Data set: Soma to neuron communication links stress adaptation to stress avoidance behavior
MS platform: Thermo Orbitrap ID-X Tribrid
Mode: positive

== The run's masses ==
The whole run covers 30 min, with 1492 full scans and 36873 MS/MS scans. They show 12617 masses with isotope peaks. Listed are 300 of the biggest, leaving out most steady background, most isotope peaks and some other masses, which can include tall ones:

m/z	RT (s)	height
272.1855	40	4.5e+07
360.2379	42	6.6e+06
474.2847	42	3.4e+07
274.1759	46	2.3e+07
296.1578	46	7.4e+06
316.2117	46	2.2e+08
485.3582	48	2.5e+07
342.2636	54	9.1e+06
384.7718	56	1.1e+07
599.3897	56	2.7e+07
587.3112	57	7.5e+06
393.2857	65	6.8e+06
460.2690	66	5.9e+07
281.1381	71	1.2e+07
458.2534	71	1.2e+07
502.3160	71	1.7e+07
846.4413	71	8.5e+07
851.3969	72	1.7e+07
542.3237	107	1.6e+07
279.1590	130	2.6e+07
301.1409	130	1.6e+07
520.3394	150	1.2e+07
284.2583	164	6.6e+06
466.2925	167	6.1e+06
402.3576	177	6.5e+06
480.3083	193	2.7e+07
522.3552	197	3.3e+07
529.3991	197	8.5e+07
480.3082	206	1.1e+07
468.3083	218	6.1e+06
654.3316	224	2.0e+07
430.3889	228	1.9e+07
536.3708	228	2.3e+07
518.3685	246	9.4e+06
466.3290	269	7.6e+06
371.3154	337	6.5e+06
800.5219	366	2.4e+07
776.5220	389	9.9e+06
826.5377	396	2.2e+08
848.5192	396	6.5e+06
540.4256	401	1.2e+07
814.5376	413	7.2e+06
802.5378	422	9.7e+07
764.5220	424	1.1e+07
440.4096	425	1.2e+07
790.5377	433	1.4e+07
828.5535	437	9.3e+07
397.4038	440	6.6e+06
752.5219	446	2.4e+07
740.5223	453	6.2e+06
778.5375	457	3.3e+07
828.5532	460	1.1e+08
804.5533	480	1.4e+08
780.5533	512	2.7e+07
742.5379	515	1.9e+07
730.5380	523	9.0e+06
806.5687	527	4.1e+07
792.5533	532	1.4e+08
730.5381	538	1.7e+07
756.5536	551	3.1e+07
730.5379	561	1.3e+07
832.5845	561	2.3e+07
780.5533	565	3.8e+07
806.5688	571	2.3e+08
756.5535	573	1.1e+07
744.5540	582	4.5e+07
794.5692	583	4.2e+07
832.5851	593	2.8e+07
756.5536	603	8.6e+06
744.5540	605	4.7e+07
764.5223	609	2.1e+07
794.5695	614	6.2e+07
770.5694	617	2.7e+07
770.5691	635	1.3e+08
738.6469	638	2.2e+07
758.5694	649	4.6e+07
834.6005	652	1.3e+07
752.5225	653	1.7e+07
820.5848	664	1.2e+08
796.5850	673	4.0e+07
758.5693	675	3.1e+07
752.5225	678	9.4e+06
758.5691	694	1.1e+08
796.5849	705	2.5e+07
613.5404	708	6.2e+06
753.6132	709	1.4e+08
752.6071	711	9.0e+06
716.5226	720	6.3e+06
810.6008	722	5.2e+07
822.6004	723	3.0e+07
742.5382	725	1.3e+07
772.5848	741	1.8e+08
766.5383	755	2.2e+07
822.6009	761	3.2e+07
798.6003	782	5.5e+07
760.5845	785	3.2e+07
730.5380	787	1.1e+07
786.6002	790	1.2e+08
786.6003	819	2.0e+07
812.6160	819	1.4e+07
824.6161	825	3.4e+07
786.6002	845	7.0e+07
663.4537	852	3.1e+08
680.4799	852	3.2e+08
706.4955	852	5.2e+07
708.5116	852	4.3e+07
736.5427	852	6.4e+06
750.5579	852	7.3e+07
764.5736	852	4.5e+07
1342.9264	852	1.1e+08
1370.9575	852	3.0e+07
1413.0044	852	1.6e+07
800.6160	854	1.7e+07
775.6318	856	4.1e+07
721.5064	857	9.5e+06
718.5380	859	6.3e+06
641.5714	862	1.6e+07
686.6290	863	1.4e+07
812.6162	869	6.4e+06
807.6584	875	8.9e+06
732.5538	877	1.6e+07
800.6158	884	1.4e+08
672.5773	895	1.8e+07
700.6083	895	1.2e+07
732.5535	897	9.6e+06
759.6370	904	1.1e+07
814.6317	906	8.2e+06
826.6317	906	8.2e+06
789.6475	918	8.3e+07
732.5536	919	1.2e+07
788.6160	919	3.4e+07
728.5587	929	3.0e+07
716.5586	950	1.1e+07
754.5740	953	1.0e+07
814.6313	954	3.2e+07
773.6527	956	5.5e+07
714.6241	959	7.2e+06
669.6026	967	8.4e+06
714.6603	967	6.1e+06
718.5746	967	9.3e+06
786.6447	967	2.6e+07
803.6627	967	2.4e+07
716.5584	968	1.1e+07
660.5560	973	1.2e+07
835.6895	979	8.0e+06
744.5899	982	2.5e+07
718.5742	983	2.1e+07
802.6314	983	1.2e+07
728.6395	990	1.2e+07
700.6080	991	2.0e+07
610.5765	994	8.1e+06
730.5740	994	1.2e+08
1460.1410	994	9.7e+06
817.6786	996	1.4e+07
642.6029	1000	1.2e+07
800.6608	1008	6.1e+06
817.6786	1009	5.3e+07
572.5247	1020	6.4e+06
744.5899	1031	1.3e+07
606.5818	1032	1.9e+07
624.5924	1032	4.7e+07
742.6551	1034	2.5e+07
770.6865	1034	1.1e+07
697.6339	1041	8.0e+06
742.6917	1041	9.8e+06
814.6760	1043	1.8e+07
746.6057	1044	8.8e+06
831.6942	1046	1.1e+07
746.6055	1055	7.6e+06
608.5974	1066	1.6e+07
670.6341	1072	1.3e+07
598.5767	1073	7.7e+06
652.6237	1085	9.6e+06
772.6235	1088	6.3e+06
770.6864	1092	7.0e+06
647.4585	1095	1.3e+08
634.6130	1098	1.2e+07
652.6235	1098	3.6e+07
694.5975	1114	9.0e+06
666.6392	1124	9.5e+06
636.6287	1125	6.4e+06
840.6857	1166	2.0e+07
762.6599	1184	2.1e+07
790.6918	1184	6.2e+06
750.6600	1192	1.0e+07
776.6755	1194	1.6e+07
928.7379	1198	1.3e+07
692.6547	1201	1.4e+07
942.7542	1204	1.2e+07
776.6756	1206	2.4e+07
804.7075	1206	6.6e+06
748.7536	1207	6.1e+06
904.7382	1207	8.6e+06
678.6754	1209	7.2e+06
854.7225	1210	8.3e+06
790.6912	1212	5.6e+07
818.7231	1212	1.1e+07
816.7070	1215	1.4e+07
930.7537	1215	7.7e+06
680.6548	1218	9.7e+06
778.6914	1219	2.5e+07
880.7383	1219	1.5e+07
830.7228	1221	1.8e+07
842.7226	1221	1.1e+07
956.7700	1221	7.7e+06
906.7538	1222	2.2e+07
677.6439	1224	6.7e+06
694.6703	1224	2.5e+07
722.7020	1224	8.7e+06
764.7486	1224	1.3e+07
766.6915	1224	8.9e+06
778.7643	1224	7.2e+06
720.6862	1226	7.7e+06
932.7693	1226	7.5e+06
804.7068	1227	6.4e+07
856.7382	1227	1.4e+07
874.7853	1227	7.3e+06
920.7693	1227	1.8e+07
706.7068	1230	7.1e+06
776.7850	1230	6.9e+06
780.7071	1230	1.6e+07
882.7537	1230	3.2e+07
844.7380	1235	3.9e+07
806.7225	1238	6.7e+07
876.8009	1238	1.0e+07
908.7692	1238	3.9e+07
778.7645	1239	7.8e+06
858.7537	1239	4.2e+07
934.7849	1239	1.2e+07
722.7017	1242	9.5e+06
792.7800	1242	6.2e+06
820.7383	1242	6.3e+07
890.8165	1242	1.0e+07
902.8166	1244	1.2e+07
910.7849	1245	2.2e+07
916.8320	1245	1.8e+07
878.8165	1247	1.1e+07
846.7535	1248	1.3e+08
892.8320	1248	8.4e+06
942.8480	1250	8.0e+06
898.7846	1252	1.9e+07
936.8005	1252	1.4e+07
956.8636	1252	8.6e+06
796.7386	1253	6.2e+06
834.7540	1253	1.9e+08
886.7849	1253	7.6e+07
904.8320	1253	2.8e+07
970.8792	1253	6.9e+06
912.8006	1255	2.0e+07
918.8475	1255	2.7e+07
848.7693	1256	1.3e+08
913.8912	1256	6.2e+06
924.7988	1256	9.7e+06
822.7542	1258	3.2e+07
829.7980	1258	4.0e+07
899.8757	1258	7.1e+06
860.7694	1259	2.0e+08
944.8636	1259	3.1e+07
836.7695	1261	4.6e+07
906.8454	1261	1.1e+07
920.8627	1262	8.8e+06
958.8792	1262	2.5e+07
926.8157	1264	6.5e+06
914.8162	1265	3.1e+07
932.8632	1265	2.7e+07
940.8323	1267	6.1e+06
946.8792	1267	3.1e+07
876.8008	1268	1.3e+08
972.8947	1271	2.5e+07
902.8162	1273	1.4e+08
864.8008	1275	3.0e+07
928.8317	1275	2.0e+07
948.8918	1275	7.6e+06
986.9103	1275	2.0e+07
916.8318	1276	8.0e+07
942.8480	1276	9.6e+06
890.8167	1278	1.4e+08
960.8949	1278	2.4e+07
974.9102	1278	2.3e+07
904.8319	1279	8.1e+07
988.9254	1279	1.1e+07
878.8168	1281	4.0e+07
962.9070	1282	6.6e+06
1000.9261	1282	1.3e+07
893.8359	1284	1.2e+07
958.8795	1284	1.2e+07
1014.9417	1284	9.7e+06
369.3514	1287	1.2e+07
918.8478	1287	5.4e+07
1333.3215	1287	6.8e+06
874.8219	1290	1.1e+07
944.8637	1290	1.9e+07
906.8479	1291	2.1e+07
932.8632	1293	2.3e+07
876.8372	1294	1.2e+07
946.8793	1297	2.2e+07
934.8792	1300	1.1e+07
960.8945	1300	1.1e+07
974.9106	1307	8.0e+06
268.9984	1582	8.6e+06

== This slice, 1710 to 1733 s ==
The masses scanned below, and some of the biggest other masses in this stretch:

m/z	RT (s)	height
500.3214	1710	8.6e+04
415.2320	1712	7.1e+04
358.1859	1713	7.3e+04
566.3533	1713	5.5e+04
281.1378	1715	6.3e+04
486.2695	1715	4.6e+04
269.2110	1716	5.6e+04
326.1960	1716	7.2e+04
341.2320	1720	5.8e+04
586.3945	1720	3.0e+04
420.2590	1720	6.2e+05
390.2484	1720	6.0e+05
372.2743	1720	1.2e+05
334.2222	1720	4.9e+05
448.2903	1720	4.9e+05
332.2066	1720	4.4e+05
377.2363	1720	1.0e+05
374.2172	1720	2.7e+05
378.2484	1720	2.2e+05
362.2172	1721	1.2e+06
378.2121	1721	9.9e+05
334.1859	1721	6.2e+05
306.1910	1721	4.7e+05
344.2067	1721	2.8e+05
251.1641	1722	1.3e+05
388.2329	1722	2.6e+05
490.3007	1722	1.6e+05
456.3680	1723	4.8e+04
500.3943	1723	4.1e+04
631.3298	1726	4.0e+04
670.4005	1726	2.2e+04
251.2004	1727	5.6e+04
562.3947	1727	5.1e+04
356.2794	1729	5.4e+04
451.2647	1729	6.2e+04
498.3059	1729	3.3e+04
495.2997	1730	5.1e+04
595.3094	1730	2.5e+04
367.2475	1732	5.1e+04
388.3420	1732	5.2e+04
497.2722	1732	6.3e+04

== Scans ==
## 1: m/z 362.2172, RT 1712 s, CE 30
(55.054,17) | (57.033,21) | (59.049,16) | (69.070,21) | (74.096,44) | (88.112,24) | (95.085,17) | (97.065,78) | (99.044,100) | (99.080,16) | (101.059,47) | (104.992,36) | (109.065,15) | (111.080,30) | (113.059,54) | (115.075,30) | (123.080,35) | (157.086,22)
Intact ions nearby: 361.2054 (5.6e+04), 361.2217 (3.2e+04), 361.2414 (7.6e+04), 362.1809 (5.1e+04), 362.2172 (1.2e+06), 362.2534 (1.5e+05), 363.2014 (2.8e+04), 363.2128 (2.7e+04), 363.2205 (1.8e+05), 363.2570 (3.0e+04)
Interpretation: Ion formula C17H32NO7+; adduct and structure open.
Peak assignments:
- 55.054 C4H7+
- 57.033 C3H5O+
- 59.049 C3H7O+
- 69.070 C5H9+
- 95.085 C7H11+
- 97.065 C6H9O+
- 99.044 C5H7O2+
- 99.080 C6H11O+
- 101.059 C5H9O2+
- 109.065 C7H9O+
- 111.080 C7H11O+
- 113.059 C6H9O2+
- 115.075 C6H11O2+
- 123.080 C8H11O+
- 157.086 C8H13O3+

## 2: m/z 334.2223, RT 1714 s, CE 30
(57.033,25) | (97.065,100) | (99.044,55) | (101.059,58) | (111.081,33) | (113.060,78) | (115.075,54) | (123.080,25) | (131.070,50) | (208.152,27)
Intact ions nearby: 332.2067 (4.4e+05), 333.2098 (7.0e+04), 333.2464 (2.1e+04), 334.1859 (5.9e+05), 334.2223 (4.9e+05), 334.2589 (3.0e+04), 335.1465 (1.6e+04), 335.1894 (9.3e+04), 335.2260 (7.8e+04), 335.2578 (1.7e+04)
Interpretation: Ion formula C16H32NO6+; adduct and structure open.
Peak assignments:
- 57.033 C3H5O+
- 97.065 C6H9O+
- 99.044 C5H7O2+
- 101.059 C5H9O2+
- 111.081 C7H11O+
- 113.060 C6H9O2+
- 115.075 C6H11O2+
- 123.080 C8H11O+
- 131.070 C6H11O3+

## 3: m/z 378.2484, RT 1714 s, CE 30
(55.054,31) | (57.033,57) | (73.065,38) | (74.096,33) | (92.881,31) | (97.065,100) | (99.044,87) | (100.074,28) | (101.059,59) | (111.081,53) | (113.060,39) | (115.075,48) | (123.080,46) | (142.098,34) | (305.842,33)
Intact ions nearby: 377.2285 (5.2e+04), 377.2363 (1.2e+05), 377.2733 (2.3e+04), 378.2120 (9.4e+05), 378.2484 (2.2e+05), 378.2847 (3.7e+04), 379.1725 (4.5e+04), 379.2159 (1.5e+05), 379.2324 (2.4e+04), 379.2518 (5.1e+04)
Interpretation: Ion formula C18H36NO7+; adduct and structure open.
Peak assignments:
- 55.054 C4H7+
- 57.033 C3H5O+
- 73.065 C4H9O+
- 74.096 C4H12N+
- 97.065 C6H9O+
- 99.044 C5H7O2+
- 101.059 C5H9O2+
- 111.081 C7H11O+
- 113.060 C6H9O2+
- 115.075 C6H11O2+
- 123.080 C8H11O+

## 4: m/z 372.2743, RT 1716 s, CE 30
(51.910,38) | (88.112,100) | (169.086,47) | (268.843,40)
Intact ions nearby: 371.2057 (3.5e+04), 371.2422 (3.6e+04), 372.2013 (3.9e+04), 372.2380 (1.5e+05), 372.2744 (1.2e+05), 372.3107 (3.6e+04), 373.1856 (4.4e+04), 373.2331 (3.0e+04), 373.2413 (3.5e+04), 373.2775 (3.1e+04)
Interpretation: Ion formula C20H38NO5+; adduct and structure open.
Peak assignments:
- 88.112 C5H14N+
- 169.086 C9H13O3+

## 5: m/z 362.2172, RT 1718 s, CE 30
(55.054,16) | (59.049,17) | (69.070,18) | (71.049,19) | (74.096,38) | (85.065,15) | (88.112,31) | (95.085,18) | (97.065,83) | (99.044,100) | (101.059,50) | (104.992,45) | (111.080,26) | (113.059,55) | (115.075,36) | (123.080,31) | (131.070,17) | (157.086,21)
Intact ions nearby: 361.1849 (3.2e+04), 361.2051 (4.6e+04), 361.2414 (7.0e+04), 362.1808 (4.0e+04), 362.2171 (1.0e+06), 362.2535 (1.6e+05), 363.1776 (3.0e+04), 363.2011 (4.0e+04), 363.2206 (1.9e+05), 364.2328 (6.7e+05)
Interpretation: Ion formula C17H32NO7+; adduct and structure open.
Peak assignments:
- 55.054 C4H7+
- 59.049 C3H7O+
- 69.070 C5H9+
- 71.049 C4H7O+
- 85.065 C5H9O+
- 95.085 C7H11+
- 97.065 C6H9O+
- 99.044 C5H7O2+
- 101.059 C5H9O2+
- 111.080 C7H11O+
- 113.059 C6H9O2+
- 115.075 C6H11O2+
- 123.080 C8H11O+
- 131.070 C6H11O3+
- 157.086 C8H13O3+

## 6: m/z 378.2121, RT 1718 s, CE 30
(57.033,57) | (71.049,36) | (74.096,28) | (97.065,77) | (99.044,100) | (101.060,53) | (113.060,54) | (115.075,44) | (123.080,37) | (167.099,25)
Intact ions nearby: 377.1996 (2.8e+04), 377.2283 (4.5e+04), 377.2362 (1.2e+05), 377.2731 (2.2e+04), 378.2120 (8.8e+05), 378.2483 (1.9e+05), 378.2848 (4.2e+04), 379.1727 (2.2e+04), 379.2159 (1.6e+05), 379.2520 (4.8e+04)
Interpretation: Ion formula C17H32NO8+; adduct and structure open.
Peak assignments:
- 57.033 C3H5O+
- 71.049 C4H7O+
- 97.065 C6H9O+
- 99.044 C5H7O2+
- 101.060 C5H9O2+
- 113.060 C6H9O2+
- 115.075 C6H11O2+
- 123.080 C8H11O+

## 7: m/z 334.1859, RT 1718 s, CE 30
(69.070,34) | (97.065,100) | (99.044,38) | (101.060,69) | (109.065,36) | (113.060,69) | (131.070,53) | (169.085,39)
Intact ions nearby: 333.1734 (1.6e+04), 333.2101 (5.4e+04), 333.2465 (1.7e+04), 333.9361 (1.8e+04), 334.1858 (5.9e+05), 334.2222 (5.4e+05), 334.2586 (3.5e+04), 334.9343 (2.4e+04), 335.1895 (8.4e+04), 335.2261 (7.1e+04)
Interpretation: Ion C15H28NO7+, likely [M+NH4]+ of C15H24O7; structure open. The spectrum may be mixed.
Peak assignments:
- 69.070 C5H9+
- 97.065 C6H9O+
- 99.044 C5H7O2+
- 101.060 C5H9O2+
- 109.065 C7H9O+
- 113.060 C6H9O2+
- 131.070 C6H11O3+
- 169.085 C9H13O3+

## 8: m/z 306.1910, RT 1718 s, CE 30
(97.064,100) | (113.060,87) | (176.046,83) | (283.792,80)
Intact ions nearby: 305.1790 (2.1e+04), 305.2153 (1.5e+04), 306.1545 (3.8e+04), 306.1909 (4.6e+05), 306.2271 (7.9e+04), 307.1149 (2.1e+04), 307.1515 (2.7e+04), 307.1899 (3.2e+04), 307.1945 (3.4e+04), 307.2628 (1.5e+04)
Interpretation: Tentative composition C14H28NO6+.
Peak assignments:
- 97.064 C6H9O+
- 113.060 C6H9O2+

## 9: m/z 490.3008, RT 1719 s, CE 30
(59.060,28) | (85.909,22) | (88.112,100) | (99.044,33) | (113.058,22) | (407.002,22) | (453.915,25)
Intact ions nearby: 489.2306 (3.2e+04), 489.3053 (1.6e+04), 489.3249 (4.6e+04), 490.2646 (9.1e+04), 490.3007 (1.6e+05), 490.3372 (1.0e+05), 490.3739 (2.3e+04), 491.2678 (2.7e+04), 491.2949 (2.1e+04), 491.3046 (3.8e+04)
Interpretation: Fragments with one fitting formula: 99.044 C5H7O2+, 88.112 C5H14N+, 59.060 C2H7N2+. No confident formula. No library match. The spectrum may be mixed.

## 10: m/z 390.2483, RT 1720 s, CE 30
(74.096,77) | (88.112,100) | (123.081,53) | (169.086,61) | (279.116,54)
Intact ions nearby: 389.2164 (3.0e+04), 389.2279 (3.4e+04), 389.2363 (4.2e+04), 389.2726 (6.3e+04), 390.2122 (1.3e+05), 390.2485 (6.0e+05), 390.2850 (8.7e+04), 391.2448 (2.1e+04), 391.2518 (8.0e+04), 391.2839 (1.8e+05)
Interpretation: Tentative composition C19H36NO7+. A better scan would help confirm this.
Peak assignments:
- 74.096 C4H12N+
- 88.112 C5H14N+
- 123.081 C8H11O+
- 169.086 C9H13O3+

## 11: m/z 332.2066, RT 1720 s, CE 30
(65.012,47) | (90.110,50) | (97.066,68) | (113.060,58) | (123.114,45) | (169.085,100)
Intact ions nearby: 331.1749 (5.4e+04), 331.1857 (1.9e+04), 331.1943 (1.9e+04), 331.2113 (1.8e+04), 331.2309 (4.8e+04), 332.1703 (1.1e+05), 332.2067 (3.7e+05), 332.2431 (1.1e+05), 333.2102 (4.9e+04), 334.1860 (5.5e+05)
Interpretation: Tentative composition C16H30NO6+. A better scan would help confirm this.

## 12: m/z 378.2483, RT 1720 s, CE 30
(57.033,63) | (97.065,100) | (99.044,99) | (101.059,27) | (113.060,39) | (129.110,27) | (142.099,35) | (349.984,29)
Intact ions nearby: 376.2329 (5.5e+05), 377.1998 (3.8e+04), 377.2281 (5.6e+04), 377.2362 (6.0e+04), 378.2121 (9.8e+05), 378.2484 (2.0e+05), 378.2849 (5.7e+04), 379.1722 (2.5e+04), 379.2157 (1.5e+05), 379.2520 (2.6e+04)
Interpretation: Ion formula C18H36NO7+; adduct and structure open.
Peak assignments:
- 57.033 C3H5O+
- 97.065 C6H9O+
- 99.044 C5H7O2+
- 101.059 C5H9O2+
- 113.060 C6H9O2+

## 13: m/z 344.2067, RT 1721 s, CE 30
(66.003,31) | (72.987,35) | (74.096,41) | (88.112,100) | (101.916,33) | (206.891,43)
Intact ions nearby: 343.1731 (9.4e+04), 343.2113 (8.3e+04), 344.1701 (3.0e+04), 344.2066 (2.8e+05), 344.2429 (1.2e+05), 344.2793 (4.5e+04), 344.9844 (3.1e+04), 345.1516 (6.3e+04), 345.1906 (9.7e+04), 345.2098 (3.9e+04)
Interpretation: Tentative composition C17H30NO6+. A better scan would help confirm this. Much of the strong signal is not assigned to this ion.

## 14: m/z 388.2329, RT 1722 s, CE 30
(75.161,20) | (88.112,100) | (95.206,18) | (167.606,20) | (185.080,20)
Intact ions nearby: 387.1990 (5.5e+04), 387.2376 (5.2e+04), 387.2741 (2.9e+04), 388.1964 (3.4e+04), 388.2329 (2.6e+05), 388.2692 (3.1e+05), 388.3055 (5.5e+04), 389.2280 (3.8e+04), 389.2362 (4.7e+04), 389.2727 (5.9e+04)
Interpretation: Tentative composition C19H34NO7+. A better scan would help confirm this. The spectrum may be mixed.
Peak assignments:
- 88.112 C5H14N+
- 185.080 C9H13O4+

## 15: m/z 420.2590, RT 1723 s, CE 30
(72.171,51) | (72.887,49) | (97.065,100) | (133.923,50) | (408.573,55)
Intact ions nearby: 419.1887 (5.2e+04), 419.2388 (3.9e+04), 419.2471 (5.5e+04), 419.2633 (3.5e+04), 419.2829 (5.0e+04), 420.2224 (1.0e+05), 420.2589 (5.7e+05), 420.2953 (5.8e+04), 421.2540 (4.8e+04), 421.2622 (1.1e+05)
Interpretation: Tentative composition C20H38NO8+. Much of the strong signal is not assigned to this ion.

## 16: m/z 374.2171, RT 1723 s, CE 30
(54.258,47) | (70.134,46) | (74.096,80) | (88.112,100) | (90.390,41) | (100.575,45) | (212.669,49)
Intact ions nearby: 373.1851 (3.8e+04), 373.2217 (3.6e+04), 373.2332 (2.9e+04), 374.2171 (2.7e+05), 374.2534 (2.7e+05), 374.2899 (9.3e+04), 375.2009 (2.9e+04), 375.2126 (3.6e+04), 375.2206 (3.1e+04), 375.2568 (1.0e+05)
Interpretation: Tentative composition C18H32NO7+. A better scan would help confirm this. Much of the strong signal is not assigned to this ion. The spectrum may be mixed.

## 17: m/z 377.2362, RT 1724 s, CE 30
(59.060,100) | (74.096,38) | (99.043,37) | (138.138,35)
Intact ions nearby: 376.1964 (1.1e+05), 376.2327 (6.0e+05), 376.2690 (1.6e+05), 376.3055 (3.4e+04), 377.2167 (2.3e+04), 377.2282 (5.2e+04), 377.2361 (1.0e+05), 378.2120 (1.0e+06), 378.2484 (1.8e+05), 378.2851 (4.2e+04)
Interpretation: Tentative composition C18H34NO7+. The selected precursor is its M+1 isotope peak. The spectrum may be mixed.

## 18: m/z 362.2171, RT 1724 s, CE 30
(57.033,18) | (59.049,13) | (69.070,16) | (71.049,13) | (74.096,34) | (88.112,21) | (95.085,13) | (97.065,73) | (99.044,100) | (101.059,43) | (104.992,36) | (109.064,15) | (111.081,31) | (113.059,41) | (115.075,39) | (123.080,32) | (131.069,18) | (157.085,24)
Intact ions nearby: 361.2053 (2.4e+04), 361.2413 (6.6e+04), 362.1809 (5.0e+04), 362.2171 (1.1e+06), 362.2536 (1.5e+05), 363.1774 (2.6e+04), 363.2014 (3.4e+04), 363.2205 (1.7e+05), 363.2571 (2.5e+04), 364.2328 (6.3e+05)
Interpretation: Ion formula C17H32NO7+; adduct and structure open.
Peak assignments:
- 57.033 C3H5O+
- 59.049 C3H7O+
- 69.070 C5H9+
- 71.049 C4H7O+
- 95.085 C7H11+
- 97.065 C6H9O+
- 99.044 C5H7O2+
- 101.059 C5H9O2+
- 109.064 C7H9O+
- 111.081 C7H11O+
- 113.059 C6H9O2+
- 115.075 C6H11O2+
- 123.080 C8H11O+
- 131.069 C6H11O3+
- 157.085 C8H13O3+

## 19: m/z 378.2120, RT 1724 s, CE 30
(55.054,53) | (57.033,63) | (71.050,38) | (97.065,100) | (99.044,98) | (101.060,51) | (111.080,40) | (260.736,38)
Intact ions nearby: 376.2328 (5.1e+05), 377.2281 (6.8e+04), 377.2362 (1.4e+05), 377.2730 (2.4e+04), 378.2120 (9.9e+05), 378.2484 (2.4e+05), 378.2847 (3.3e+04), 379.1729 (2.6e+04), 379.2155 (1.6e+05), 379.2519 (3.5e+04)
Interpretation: Ion C17H32NO8+, likely [M+NH4]+ of C17H28O8; structure open.
Structure candidates for C17H28O8 [M+NH4]+, most likely first:
- C(OCC(COCC1CO1)(COCC1CO1)COCC1CO1)C1CO1 20%
- CCC(=O)OCC(COC(=O)CC)(COC(=O)CC)COC(=O)CC 5%
- not listed 75%
Peak assignments:
- 55.054 C4H7+
- 57.033 C3H5O+
- 71.050 C4H7O+
- 97.065 C6H9O+
- 99.044 C5H7O2+
- 101.060 C5H9O2+
- 111.080 C7H11O+

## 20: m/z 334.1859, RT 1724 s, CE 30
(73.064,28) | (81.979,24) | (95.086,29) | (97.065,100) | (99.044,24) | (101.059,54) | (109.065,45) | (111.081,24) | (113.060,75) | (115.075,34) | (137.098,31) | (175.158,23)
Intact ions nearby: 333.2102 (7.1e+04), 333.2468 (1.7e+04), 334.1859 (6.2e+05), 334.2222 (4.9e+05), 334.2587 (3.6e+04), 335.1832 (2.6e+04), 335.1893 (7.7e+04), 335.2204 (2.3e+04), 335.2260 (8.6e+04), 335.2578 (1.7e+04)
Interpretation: Ion C15H28NO7+, likely [M+NH4]+ of C15H24O7; structure open.
Peak assignments:
- 73.064 C4H9O+
- 95.086 C7H11+
- 97.065 C6H9O+
- 99.044 C5H7O2+
- 101.059 C5H9O2+
- 109.065 C7H9O+
- 111.081 C7H11O+
- 113.060 C6H9O2+
- 115.075 C6H11O2+

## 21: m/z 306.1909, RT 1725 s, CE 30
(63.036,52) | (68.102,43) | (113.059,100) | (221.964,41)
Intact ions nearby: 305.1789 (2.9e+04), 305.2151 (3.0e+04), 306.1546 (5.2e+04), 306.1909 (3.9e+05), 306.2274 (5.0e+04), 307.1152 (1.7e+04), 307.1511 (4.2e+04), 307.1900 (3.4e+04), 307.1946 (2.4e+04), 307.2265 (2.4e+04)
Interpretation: Tentative composition C14H28NO6+. A better scan would help confirm this. Much of the strong signal is not assigned to this ion.

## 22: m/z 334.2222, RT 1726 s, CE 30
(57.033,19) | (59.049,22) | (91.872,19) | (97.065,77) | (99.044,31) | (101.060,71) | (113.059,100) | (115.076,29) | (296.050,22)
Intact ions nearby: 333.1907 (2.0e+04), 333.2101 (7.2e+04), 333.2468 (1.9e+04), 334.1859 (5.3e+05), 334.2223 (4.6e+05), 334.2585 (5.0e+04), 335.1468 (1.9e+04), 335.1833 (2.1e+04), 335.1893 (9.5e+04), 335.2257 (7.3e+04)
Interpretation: Ion C16H32NO6+, likely [M+NH4]+ of C16H28O6; structure open. The spectrum may be mixed.
Peak assignments:
- 57.033 C3H5O+
- 59.049 C3H7O+
- 97.065 C6H9O+
- 99.044 C5H7O2+
- 101.060 C5H9O2+
- 113.059 C6H9O2+
- 115.076 C6H11O2+

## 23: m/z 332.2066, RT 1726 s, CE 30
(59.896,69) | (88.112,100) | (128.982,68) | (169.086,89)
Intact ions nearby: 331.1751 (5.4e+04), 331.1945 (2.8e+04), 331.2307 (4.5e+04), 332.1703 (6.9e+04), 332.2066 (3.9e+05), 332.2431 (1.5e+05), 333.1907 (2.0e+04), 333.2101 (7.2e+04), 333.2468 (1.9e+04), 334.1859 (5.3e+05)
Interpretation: Tentative composition C16H30NO6+.
Peak assignments:
- 88.112 C5H14N+
- 128.982 C4HO5+
- 169.086 C9H13O3+

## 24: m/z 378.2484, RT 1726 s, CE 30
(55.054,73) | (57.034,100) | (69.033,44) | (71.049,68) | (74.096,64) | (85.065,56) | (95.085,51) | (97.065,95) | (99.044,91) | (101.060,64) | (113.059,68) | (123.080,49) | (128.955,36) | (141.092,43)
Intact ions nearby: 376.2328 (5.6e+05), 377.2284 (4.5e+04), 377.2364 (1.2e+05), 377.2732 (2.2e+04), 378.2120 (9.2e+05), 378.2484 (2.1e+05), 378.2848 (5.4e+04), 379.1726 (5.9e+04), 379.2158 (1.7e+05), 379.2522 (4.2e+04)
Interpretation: Ion formula C18H36NO7+; adduct and structure open.
Peak assignments:
- 55.054 C4H7+
- 57.034 C3H5O+
- 69.033 C4H5O+
- 71.049 C4H7O+
- 85.065 C5H9O+
- 95.085 C7H11+
- 97.065 C6H9O+
- 99.044 C5H7O2+
- 101.060 C5H9O2+
- 113.059 C6H9O2+
- 123.080 C8H11O+
- 141.092 C8H13O2+

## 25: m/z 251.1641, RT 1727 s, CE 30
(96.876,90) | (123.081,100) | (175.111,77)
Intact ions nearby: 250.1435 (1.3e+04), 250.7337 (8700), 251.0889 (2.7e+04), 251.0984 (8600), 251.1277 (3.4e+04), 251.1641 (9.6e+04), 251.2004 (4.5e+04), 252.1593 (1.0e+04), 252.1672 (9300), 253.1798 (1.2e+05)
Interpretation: Ion formula C15H23O3+; adduct and structure open.
Peak assignments:
- 123.081 C8H11O+
- 175.111 C12H15O+ (loss of C3H8O2)

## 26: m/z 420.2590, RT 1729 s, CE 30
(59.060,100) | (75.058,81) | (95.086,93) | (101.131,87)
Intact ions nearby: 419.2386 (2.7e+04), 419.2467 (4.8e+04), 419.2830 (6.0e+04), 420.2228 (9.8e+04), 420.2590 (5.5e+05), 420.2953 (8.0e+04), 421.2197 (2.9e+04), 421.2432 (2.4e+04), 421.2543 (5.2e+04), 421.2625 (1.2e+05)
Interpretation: Ion formula C20H38NO8+; adduct and structure open. A better scan would help confirm this. Much of the strong signal is not assigned to this ion.

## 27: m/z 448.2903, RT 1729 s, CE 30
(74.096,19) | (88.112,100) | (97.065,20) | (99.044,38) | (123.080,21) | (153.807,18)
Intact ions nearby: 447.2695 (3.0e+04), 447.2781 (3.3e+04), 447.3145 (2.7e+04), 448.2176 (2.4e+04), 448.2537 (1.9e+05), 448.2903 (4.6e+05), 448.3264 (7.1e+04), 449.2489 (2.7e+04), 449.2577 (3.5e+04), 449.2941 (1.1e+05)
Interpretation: Tentative composition C22H42NO8+.
Peak assignments:
- 74.096 C4H12N+
- 88.112 C5H14N+
- 97.065 C6H9O+
- 99.044 C5H7O2+
- 123.080 C8H11O+

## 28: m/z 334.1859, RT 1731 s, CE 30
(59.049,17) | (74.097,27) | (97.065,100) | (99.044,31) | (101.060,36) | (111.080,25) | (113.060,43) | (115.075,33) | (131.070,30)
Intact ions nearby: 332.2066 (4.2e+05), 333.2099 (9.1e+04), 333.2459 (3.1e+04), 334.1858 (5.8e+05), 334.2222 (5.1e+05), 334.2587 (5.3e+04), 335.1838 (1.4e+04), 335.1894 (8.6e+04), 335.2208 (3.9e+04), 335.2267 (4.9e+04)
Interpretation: Ion formula C15H28NO7+; adduct and structure open.
Peak assignments:
- 59.049 C3H7O+
- 97.065 C6H9O+
- 99.044 C5H7O2+
- 101.060 C5H9O2+
- 111.080 C7H11O+
- 113.060 C6H9O2+
- 115.075 C6H11O2+
- 131.070 C6H11O3+

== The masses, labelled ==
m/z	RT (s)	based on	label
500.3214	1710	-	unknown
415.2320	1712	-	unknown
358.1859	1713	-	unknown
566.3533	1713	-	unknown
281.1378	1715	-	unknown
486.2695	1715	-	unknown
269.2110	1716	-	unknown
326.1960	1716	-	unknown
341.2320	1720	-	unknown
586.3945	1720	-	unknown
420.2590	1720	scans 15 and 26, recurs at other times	tentatively C20H38NO8+ (the spectrum may be mixed) (perhaps background, or a peak's tail)
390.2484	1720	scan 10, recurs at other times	tentatively C19H36NO7+ (perhaps background, or a peak's tail)
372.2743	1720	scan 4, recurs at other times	C20H38NO5+ (perhaps background, or a peak's tail)
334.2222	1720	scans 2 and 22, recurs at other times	probably C16H28O6 [M+NH4]+ (the spectrum may be mixed) (perhaps background, or a peak's tail)
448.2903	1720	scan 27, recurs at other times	tentatively C22H42NO8+ (perhaps background, or a peak's tail)
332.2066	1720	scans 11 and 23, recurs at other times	tentatively C16H30NO6+ (perhaps background, or a peak's tail)
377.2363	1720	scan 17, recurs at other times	perhaps an isotope peak of C18H34NO7+ (perhaps background, or a peak's tail)
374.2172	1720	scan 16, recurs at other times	tentatively C18H32NO7+ (the spectrum may be mixed) (perhaps background, or a peak's tail)
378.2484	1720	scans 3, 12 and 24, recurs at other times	C18H36NO7+ (perhaps background, or a peak's tail)
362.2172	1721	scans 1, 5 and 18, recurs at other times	C17H32NO7+ (perhaps background, or a peak's tail)
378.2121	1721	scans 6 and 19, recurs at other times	probably C17H28O8 [M+NH4]+ (perhaps background, or a peak's tail)
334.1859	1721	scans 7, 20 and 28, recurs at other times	probably C15H24O7 [M+NH4]+ (the spectrum may be mixed) (perhaps background, or a peak's tail)
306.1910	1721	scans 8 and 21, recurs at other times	tentatively C14H28NO6+ (perhaps background, or a peak's tail)
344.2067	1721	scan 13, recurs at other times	tentatively C17H30NO6+ (the spectrum may be mixed) (perhaps background, or a peak's tail)
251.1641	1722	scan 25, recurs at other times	C15H23O3+ (perhaps background, or a peak's tail)
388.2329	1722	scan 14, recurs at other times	tentatively C19H34NO7+ (the spectrum may be mixed) (perhaps background, or a peak's tail)
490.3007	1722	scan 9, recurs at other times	unknown (perhaps background, or a peak's tail)
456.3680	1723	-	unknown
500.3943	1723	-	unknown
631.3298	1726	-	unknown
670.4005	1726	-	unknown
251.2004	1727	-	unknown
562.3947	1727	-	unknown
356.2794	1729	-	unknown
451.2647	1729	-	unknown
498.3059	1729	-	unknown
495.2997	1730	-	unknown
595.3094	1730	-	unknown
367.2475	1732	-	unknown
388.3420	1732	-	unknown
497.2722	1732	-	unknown